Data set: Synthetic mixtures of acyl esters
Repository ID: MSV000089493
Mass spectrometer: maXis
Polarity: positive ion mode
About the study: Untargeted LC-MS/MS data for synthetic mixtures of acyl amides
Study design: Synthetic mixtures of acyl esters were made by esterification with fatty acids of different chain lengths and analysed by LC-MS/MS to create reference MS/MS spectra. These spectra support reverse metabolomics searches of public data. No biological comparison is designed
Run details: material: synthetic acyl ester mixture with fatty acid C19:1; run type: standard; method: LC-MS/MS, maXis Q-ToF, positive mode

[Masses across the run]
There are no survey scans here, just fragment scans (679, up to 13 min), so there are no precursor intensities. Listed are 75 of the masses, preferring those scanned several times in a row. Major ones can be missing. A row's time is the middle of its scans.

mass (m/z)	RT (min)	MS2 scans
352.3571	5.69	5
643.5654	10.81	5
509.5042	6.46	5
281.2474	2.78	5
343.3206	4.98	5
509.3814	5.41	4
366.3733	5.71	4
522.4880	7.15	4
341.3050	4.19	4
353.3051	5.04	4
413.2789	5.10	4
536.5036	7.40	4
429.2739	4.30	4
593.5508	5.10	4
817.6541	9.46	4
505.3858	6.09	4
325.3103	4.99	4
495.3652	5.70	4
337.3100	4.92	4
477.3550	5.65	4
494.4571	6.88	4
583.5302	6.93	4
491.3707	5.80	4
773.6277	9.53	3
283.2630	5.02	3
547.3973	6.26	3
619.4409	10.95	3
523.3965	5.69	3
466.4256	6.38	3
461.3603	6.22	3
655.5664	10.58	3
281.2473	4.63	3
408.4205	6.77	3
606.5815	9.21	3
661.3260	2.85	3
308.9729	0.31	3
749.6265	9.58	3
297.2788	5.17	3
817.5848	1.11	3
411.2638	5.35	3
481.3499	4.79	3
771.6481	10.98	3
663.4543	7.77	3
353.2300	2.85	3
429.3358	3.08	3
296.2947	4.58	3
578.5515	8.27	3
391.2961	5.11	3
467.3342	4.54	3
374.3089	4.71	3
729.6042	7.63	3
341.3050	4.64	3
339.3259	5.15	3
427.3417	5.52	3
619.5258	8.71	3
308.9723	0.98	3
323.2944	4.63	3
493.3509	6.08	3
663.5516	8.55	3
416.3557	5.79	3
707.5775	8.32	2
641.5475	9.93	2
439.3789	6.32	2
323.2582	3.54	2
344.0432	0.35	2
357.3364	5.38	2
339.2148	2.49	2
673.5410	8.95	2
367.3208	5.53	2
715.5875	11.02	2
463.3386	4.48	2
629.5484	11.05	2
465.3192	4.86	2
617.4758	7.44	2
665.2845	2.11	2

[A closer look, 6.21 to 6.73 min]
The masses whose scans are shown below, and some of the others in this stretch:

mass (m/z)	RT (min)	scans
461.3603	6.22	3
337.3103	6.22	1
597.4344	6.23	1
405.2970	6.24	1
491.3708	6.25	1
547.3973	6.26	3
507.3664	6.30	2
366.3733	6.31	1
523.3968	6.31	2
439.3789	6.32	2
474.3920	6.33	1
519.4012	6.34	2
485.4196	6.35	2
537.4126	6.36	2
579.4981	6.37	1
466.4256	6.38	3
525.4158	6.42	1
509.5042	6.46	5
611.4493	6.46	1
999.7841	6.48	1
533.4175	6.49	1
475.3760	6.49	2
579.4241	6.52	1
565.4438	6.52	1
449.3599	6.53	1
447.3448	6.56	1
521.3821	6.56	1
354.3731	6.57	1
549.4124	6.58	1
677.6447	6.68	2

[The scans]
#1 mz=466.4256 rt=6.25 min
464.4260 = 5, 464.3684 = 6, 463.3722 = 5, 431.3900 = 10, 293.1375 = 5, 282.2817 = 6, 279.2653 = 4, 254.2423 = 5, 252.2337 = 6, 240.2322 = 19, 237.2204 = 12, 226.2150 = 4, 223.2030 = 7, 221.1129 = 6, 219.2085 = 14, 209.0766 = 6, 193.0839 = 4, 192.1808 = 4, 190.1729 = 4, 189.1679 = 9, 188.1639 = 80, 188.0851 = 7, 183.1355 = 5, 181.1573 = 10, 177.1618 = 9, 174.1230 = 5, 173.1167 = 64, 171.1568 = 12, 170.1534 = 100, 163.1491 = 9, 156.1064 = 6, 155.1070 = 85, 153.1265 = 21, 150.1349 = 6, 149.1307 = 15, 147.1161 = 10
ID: Composition C29H56NO3+; not identified further. (p = 0.98).
Peak assignments: m/z 240.2322 C15H30NO+; m/z 237.2204 C16H29O+; m/z 188.1639 C10H22NO2+; m/z 173.1167 C9H17O3+; m/z 170.1534 C10H20NO+; m/z 155.1070 C9H15O2+; m/z 153.1265 C10H17O+; m/z 147.1161 C11H15+

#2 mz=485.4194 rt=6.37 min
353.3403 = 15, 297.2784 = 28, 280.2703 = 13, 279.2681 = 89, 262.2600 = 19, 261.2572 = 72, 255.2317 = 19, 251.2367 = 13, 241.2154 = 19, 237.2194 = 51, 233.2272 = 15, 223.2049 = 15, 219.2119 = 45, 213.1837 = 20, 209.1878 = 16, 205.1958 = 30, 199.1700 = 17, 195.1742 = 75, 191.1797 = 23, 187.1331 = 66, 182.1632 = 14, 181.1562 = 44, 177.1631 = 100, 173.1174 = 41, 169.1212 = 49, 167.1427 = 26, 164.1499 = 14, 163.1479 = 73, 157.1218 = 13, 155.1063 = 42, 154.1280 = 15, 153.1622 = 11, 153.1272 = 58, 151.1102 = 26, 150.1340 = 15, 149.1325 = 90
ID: Best ion formula, uncertain: C29H57O5+. (p = 0.53).
Peak assignments: m/z 353.3403 C23H45O2+; m/z 297.2784 C19H37O2+; m/z 279.2681 C19H35O+; m/z 261.2572 C19H33+; m/z 255.2317 C16H31O2+; m/z 251.2367 C17H31O+; m/z 241.2154 C15H29O2+; m/z 223.2049 C15H27O+; m/z 213.1837 C13H25O2+; m/z 195.1742 C13H23O+; m/z 191.1797 C14H23+; m/z 187.1331 C10H19O3+; m/z 177.1631 C13H21+; m/z 173.1174 C9H17O3+; m/z 169.1212 C10H17O2+; m/z 167.1427 C11H19O+; m/z 163.1479 C12H19+; m/z 157.1218 C9H17O2+; m/z 155.1063 C9H15O2+; m/z 153.1272 C10H17O+

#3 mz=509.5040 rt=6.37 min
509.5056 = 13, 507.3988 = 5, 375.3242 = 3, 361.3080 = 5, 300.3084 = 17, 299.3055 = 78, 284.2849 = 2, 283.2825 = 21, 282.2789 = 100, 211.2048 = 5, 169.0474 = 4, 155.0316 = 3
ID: Ion C32H65N2O2+, likely [M+H]+ of C32H64N2O2; structure open. (p = 0.99). Class: Fatty Acyls.
Peak assignments: m/z 509.5056 C32H65N2O2+ (precursor); m/z 299.3055 C18H39N2O+; m/z 282.2789 C18H36NO+; m/z 211.2048 C14H27O+
Candidates for C32H64N2O2 [M+H]+, with the chance of each: N-[4-(tetradecanoylamino)butyl]tetradecanamide, CCCCCCCCCCCCCC(=O)NCCCCNC(=O)CCCCCCCCCCCCC, p=0.49; none of these, p=0.51

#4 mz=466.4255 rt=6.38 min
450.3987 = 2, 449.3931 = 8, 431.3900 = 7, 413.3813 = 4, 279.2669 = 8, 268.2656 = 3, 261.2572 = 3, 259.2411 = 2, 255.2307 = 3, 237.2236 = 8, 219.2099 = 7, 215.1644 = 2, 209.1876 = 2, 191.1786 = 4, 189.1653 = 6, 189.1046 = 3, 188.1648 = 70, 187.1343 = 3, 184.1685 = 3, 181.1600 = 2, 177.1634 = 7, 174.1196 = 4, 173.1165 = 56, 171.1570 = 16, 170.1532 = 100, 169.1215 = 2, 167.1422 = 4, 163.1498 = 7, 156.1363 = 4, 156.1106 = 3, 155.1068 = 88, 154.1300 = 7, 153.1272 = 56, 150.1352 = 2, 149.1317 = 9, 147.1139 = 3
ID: Composition C29H56NO3+; not identified further. (p = 0.98).
Peak assignments: m/z 279.2669 C19H35O+; m/z 219.2099 C16H27+; m/z 191.1786 C14H23+; m/z 188.1648 C10H22NO2+; m/z 177.1634 C13H21+; m/z 173.1165 C9H17O3+; m/z 170.1532 C10H20NO+; m/z 155.1068 C9H15O2+; m/z 153.1272 C10H17O+

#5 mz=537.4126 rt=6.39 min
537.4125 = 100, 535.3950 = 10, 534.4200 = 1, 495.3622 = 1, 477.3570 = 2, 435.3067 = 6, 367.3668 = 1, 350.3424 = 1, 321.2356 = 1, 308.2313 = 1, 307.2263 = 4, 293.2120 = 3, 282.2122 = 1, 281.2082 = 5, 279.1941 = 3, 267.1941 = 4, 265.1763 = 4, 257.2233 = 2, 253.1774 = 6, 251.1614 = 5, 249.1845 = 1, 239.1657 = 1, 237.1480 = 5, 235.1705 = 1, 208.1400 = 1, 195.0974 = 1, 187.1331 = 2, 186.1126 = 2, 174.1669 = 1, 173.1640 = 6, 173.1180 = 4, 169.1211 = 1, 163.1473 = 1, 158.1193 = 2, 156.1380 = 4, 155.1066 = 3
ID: By mass alone: 163.1473 C12H19+, 156.1380 C9H18NO+, 155.1066 C9H15O2+. Formula: undetermined. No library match.

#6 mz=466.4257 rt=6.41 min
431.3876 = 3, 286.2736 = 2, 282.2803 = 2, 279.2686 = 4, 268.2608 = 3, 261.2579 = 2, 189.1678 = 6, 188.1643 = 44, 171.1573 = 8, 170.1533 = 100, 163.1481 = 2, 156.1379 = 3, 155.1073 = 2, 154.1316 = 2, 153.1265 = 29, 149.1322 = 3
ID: Composition C29H56NO3+; not identified further. (p = 0.98).
Peak assignments: m/z 279.2686 C19H35O+; m/z 188.1643 C10H22NO2+; m/z 170.1533 C10H20NO+; m/z 153.1265 C10H17O+

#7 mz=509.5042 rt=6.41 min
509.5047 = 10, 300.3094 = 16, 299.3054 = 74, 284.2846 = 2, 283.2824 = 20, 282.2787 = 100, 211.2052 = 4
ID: Ion C32H65N2O2+, likely [M+H]+ of C32H64N2O2; structure open. (p = 0.99). Class: Fatty Acyls.
Peak assignments: m/z 509.5047 C32H65N2O2+ (precursor); m/z 299.3054 C18H39N2O+; m/z 282.2787 C18H36NO+; m/z 211.2052 C14H27O+
Candidates for C32H64N2O2 [M+H]+, with the chance of each: N-[4-(tetradecanoylamino)butyl]tetradecanamide, CCCCCCCCCCCCCC(=O)NCCCCNC(=O)CCCCCCCCCCCCC, p=0.49; none of these, p=0.51

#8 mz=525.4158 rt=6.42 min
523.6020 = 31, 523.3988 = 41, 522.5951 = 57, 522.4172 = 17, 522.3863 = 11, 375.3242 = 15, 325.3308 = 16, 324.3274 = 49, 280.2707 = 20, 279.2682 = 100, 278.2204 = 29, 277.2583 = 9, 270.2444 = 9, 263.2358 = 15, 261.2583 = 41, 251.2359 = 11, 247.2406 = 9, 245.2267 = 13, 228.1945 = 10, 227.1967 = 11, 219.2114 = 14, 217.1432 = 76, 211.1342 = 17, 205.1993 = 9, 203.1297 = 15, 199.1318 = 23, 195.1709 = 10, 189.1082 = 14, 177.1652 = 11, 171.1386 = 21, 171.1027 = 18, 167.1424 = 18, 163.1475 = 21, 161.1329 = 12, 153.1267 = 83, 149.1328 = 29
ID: Composition C31H57O6+; not identified further. (p = 0.92).
Peak assignments: m/z 375.3242 C25H43O2+; m/z 279.2682 C19H35O+; m/z 263.2358 C18H31O+; m/z 261.2583 C19H33+; m/z 251.2359 C17H31O+; m/z 247.2406 C18H31+; m/z 245.2267 C18H29+; m/z 217.1432 C11H21O4+; m/z 199.1318 C11H19O3+; m/z 171.1386 C10H19O2+; m/z 167.1424 C11H19O+; m/z 163.1475 C12H19+; m/z 161.1329 C12H17+; m/z 153.1267 C10H17O+

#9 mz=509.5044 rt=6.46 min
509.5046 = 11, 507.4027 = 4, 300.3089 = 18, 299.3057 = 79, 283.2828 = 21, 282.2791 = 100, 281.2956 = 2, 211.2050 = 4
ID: Ion C32H65N2O2+, likely [M+H]+ of C32H64N2O2; structure open. (p = 0.99). Class: Fatty Acyls.
Peak assignments: m/z 509.5046 C32H65N2O2+ (precursor); m/z 299.3057 C18H39N2O+; m/z 282.2791 C18H36NO+; m/z 211.2050 C14H27O+
Candidates for C32H64N2O2 [M+H]+, with the chance of each: N-[4-(tetradecanoylamino)butyl]tetradecanamide, CCCCCCCCCCCCCC(=O)NCCCCNC(=O)CCCCCCCCCCCCC, p=0.49; none of these, p=0.51

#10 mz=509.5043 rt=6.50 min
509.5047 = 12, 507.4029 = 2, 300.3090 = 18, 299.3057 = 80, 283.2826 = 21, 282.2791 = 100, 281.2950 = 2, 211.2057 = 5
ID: Ion C32H65N2O2+, likely [M+H]+ of C32H64N2O2; structure open. (p = 0.99). Class: Fatty Acyls.
Peak assignments: m/z 509.5047 C32H65N2O2+ (precursor); m/z 299.3057 C18H39N2O+; m/z 282.2791 C18H36NO+; m/z 211.2057 C14H27O+
Candidates for C32H64N2O2 [M+H]+, with the chance of each: N-[4-(tetradecanoylamino)butyl]tetradecanamide, CCCCCCCCCCCCCC(=O)NCCCCNC(=O)CCCCCCCCCCCCC, p=0.49; none of these, p=0.51

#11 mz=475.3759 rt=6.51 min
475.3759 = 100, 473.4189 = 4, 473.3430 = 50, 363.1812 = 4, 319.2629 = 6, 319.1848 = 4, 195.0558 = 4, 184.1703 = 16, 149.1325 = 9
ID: Composition C28H52NaO4+; not identified further. Another ion of the same compound would help confirm this.

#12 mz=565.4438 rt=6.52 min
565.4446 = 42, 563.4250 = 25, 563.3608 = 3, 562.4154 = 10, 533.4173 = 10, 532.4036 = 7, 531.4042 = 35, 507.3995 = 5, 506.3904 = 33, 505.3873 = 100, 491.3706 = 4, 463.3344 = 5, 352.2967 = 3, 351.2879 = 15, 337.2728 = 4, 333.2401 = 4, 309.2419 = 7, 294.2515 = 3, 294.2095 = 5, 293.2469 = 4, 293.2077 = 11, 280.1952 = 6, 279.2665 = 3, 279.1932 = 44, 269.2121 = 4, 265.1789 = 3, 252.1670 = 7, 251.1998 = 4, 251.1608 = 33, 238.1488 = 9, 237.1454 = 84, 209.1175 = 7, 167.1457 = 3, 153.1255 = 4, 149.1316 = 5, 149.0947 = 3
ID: Tentative formulas, best first: C32H62NaO6+ 0.09. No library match.

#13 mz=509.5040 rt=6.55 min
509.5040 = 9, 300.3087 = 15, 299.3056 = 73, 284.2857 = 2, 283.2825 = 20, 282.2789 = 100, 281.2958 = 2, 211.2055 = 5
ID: Ion C32H65N2O2+, likely [M+H]+ of C32H64N2O2; structure open. (p = 0.99). Class: Fatty Acyls.
Peak assignments: m/z 509.5040 C32H65N2O2+ (precursor); m/z 299.3056 C18H39N2O+; m/z 282.2789 C18H36NO+; m/z 211.2055 C14H27O+
Candidates for C32H64N2O2 [M+H]+, with the chance of each: N-[4-(tetradecanoylamino)butyl]tetradecanamide, CCCCCCCCCCCCCC(=O)NCCCCNC(=O)CCCCCCCCCCCCC, p=0.49; none of these, p=0.51

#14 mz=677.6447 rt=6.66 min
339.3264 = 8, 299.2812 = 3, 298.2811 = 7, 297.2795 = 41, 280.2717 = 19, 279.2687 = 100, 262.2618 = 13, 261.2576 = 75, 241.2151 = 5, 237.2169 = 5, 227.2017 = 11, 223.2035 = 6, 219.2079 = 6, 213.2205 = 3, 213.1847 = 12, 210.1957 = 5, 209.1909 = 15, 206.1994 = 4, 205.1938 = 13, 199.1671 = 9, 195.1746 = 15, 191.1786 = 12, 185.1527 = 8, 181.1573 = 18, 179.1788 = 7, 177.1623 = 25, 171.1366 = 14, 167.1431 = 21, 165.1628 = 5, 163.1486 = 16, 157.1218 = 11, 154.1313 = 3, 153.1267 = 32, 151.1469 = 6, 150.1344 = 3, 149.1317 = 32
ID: Composition C44H85O4+; not identified further. (p = 0.95). Class: Fatty Acyls.
Peak assignments: m/z 339.3264 C22H43O2+; m/z 297.2795 C19H37O2+; m/z 279.2687 C19H35O+; m/z 261.2576 C19H33+; m/z 241.2151 C15H29O2+; m/z 213.1847 C13H25O2+; m/z 205.1938 C15H25+; m/z 195.1746 C13H23O+; m/z 191.1786 C14H23+; m/z 185.1527 C11H21O2+; m/z 179.1788 C13H23+; m/z 167.1431 C11H19O+; m/z 165.1628 C12H21+; m/z 163.1486 C12H19+; m/z 157.1218 C9H17O2+; m/z 153.1267 C10H17O+; m/z 151.1469 C11H19+
Candidates for C44H84O4 [M+H]+, with the chance of each: 9-[(Z)-nonadec-9-enoyl]oxypentacosanoic acid, CCCCCCCCCC=CCCCCCCCC(=O)OC(CCCCCCCCCCCCCCCC)CCCCCCCC(=O)O, p=0.07; none of these, p=0.93

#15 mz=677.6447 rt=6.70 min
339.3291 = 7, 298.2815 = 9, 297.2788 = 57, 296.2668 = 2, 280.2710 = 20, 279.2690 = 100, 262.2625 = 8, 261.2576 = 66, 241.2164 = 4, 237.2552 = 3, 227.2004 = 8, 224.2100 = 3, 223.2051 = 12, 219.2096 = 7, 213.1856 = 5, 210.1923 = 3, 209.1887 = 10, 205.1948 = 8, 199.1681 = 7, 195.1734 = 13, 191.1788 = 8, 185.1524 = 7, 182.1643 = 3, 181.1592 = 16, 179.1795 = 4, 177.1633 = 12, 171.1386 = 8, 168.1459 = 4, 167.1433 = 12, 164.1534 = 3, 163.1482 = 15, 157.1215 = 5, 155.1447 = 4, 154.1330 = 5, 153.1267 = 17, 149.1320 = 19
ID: Composition C44H85O4+; not identified further. (p = 0.95). Class: Fatty Acyls.
Peak assignments: m/z 297.2788 C19H37O2+; m/z 279.2690 C19H35O+; m/z 261.2576 C19H33+; m/z 227.2004 C14H27O2+; m/z 223.2051 C15H27O+; m/z 219.2096 C16H27+; m/z 209.1887 C14H25O+; m/z 205.1948 C15H25+; m/z 199.1681 C12H23O2+; m/z 195.1734 C13H23O+; m/z 191.1788 C14H23+; m/z 185.1524 C11H21O2+; m/z 181.1592 C12H21O+; m/z 177.1633 C13H21+; m/z 167.1433 C11H19O+; m/z 163.1482 C12H19+; m/z 157.1215 C9H17O2+; m/z 153.1267 C10H17O+
Candidates for C44H84O4 [M+H]+, with the chance of each: 9-[(Z)-nonadec-9-enoyl]oxypentacosanoic acid, CCCCCCCCCC=CCCCCCCCC(=O)OC(CCCCCCCCCCCCCCCC)CCCCCCCC(=O)O, p=0.07; none of these, p=0.93

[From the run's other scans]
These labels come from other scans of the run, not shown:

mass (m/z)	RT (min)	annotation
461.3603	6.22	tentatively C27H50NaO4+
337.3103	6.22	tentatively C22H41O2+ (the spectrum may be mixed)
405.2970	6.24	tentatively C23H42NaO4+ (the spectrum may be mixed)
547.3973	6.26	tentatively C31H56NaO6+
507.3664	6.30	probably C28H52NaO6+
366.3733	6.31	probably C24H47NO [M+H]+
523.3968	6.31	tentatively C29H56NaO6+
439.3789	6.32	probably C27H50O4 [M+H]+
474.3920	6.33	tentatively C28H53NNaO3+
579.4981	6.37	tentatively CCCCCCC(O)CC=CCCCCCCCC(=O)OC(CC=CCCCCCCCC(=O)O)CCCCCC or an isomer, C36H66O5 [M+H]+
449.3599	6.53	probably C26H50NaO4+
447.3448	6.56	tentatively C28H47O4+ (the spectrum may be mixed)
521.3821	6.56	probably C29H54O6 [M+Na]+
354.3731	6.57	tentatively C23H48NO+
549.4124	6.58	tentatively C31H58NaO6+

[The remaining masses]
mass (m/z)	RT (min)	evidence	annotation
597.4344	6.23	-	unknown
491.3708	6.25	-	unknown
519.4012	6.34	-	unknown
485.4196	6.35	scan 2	tentatively C29H57O5+
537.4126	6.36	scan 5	unknown
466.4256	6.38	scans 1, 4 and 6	C29H56NO3+
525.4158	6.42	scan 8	C31H57O6+
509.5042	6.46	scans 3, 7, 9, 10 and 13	probably C32H64N2O2 [M+H]+
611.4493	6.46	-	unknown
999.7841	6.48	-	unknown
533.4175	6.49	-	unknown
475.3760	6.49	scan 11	probably C28H52NaO4+
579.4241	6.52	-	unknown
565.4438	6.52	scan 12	unknown
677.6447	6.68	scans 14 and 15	C44H85O4+